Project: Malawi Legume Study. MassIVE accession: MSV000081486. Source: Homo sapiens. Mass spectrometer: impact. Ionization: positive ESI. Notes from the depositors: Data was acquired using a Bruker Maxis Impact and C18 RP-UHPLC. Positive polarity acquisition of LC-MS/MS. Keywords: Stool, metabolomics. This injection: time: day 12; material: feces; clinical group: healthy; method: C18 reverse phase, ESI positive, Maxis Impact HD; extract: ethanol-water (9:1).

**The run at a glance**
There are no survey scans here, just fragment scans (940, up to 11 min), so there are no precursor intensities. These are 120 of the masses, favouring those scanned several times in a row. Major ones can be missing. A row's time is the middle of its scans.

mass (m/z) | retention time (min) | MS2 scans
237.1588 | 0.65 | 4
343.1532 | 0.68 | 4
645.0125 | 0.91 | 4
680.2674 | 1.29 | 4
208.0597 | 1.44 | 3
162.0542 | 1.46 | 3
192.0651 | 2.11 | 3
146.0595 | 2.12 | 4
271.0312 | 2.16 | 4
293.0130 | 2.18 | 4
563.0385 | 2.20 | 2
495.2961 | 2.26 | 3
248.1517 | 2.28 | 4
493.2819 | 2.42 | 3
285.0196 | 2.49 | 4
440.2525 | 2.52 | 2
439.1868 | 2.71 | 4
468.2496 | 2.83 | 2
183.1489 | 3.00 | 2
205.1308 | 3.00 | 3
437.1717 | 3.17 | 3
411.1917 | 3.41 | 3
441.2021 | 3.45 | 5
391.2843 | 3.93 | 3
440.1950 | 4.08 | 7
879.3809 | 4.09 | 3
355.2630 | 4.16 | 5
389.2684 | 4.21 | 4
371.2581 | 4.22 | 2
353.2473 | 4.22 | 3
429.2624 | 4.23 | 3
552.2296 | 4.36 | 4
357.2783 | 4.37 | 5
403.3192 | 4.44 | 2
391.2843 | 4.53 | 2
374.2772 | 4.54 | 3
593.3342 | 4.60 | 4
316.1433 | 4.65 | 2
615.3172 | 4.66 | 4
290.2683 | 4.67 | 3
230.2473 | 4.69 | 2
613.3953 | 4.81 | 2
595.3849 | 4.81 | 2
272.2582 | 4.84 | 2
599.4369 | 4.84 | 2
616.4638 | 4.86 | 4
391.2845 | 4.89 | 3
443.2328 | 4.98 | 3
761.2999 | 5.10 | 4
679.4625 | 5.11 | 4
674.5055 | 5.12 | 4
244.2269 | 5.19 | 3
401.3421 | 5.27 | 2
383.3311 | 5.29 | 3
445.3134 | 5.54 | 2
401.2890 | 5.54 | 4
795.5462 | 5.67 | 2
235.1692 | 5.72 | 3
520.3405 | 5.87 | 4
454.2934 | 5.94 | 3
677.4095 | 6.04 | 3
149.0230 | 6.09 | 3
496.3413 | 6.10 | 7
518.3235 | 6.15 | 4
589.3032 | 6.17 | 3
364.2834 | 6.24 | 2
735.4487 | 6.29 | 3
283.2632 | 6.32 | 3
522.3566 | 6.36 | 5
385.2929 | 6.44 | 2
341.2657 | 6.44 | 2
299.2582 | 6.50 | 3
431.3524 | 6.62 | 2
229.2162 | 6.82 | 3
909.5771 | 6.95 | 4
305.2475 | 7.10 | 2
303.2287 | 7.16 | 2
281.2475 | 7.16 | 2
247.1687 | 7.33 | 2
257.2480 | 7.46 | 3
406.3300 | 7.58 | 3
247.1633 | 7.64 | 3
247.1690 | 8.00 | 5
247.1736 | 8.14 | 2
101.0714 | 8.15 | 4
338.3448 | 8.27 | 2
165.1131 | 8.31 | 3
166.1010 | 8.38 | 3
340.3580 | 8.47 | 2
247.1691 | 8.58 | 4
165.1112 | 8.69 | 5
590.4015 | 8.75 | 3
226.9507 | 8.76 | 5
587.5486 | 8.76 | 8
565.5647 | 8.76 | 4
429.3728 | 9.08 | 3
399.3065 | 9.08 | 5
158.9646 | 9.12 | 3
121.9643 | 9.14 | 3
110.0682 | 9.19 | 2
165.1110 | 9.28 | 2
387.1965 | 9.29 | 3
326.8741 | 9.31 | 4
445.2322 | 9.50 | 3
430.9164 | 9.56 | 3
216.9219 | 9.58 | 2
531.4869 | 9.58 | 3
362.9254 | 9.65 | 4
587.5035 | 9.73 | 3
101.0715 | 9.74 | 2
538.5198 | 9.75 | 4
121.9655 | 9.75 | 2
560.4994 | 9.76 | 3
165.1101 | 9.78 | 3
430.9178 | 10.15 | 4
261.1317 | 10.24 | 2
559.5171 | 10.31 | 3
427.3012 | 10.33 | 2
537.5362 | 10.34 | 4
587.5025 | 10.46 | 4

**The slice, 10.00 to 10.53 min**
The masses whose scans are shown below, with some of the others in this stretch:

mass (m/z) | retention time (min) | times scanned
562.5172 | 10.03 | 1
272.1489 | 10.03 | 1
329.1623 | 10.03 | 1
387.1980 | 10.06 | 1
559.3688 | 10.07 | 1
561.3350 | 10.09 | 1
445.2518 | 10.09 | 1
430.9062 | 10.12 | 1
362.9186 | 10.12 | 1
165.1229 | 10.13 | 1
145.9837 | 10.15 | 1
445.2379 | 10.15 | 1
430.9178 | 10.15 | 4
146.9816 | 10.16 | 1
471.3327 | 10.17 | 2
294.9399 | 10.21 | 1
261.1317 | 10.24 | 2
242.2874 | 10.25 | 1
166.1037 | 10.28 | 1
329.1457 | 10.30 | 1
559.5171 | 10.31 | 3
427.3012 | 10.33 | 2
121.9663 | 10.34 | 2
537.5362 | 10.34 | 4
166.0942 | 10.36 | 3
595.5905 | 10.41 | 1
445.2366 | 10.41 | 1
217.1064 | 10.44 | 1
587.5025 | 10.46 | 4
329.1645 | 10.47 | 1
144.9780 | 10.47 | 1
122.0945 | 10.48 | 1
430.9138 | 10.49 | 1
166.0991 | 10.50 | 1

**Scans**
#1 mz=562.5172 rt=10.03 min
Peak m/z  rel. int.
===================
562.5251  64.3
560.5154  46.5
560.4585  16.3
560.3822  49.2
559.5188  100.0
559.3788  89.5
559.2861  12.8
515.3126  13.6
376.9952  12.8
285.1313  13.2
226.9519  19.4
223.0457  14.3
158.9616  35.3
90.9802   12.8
Best ion formula, uncertain: C36H68NO3+. A better scan would help confirm this. Some main peaks are unassigned, so the spectrum may be mixed.

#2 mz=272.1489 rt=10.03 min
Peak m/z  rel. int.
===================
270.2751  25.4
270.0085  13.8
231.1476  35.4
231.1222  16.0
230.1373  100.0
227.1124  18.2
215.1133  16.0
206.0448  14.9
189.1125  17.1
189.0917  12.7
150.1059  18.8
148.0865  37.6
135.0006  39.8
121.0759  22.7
Mass differences fit C2H2O to 230.1373. Small ions: 121.0759 C7H9N2+.

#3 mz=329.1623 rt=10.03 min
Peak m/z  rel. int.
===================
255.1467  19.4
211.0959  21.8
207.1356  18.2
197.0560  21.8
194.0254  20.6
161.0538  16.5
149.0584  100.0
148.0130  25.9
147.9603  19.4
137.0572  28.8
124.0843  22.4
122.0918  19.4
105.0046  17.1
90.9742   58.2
No annotation.

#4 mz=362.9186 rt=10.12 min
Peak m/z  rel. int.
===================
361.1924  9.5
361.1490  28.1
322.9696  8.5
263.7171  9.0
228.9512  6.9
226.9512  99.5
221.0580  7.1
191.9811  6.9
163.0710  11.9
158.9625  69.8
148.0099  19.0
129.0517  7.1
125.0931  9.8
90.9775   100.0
Reads as inorganic or metal-containing ion. (p = 0.80)

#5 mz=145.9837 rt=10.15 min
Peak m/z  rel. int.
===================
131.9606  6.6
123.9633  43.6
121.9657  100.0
Reads as inorganic or metal-containing ion. (p = 0.80)

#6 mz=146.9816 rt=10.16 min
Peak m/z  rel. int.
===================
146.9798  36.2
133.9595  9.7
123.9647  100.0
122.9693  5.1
Reads as inorganic or metal-containing ion. (p = 0.80)

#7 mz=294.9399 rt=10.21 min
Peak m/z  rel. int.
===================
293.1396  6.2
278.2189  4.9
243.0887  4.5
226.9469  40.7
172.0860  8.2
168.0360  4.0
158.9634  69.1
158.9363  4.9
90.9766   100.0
Reads as salt cluster ion. (p = 0.80)

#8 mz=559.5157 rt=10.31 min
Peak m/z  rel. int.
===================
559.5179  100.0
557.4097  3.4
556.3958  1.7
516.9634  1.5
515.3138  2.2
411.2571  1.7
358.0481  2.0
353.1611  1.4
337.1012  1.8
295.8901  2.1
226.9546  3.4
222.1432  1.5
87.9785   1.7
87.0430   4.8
Best ion formula, uncertain: C34H68N2NaO2+. This ion alone may not settle the call.

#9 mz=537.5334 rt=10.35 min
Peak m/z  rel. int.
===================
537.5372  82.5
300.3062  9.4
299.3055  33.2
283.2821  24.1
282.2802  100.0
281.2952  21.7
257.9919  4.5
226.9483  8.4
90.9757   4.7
Ion C34H69N2O2+, likely [M+H]+ of C34H68N2O2; structure open. A better scan would help confirm this. (p = 0.74).
Chance of each structure for C34H68N2O2 [M+H]+:
  N-[2-(hexadecanoylamino)ethyl]hexadecanamide, CCCCCCCCCCCCCCCC(=O)NCCNC(=O)CCCCCCCCCCCCCCC (0.18)
  2-hexyl-N-[2-(2-hexyldecanoylamino)ethyl]decanamide, CCCCCCCCC(CCCCCC)C(=O)NCCNC(=O)C(CCCCCC)CCCCCCCC (0.04)
  something else (0.78)
Peak assignments:
  m/z 537.5372 C34H69N2O2+ precursor
  m/z 299.3055 C18H39N2O+
  m/z 282.2802 C18H36NO+
  m/z 281.2952 C18H37N2+

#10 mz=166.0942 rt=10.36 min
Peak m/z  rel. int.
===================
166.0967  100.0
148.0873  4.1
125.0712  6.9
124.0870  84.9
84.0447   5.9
Ranked ion formulas (unconfirmed): C6H13N3NaO+, score 0.38. Small ions: 84.0447 C4H6NO+.

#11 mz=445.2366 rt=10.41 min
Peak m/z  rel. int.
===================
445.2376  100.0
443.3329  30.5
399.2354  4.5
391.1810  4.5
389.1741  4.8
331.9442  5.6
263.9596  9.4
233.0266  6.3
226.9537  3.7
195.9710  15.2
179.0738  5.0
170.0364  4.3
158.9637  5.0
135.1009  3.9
Mass differences fit C4H8 to 389.1741. Small ions: 135.1009 C6H15O3+.

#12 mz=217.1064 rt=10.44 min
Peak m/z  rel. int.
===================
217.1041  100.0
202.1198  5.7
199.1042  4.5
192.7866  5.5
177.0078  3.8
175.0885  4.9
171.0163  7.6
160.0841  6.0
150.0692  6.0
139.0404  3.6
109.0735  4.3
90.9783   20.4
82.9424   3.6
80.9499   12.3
Reads as inorganic or metal-containing ion. A better scan would help confirm this. (p = 0.73)

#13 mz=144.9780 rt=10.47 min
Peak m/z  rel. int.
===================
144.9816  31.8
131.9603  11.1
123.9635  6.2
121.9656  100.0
Reads as inorganic or metal-containing ion. (p = 0.80)

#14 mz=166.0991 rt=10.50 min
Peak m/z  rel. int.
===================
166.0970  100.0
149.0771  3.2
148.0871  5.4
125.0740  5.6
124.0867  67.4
Ion C8H12N3O+, likely [M+H]+ of C8H11N3O; structure open. (p = 0.81).
Chance of each structure for C8H11N3O [M+H]+:
  CC(=O)Nc1ccc(C)c(N)n1 (in silico) (0.08)
  N-(2,4-diaminophenyl)acetamide, CC(=O)Nc1ccc(N)cc1N (0.08)
  CC(=O)Nc1nc(N)ccc1C (in silico) (0.04)
  CC(=O)Nc1cc(C)cc(N)n1 (in silico) (0.04)
  something else (0.76)
Peak assignments:
  m/z 166.0970 C8H12N3O+ precursor
  m/z 148.0871 C8H10N3+ (loss of H2O)
  m/z 124.0867 C6H10N3+ (loss of C2H2O)

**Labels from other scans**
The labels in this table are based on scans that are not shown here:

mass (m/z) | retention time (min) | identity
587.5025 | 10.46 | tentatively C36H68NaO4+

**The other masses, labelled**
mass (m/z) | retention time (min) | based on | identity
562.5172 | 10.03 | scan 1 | tentatively C36H68NO3+ (the spectrum may be mixed)
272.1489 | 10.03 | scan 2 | unassigned
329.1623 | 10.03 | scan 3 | unassigned
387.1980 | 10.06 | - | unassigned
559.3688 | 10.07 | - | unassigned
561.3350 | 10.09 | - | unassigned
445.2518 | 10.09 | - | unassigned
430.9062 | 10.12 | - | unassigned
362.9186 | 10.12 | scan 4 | probably an inorganic or metal-containing ion
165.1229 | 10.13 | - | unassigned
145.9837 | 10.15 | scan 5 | probably an inorganic or metal-containing ion
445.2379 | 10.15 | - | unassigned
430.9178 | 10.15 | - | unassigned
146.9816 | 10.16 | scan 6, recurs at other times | probably an inorganic or metal-containing ion (perhaps background, or a peak's tail)
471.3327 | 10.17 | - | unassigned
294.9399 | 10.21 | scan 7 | probably a salt cluster ion
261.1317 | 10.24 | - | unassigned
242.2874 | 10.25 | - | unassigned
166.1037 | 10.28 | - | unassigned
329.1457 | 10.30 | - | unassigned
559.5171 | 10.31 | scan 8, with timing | probably [M+Na]+ of the molecule that gives 537.5362 (C34H68N2O2)
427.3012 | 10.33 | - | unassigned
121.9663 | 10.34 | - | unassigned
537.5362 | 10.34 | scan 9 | probably C34H68N2O2 [M+H]+
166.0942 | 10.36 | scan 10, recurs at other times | unassigned (perhaps background, or a peak's tail)
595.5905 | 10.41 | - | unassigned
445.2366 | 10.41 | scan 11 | unassigned
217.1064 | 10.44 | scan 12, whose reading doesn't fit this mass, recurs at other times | unassigned (perhaps background, or a peak's tail)
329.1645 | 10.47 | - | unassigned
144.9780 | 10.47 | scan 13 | probably an inorganic or metal-containing ion
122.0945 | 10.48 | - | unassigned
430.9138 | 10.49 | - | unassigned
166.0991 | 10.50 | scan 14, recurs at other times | probably C8H11N3O [M+H]+ (perhaps background, or a peak's tail)

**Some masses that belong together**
- At 10.34 min, 2 masses probably come from one molecule, C34H68N2O2: 537.5362 [M+H]+ and 559.5171 [M+Na]+.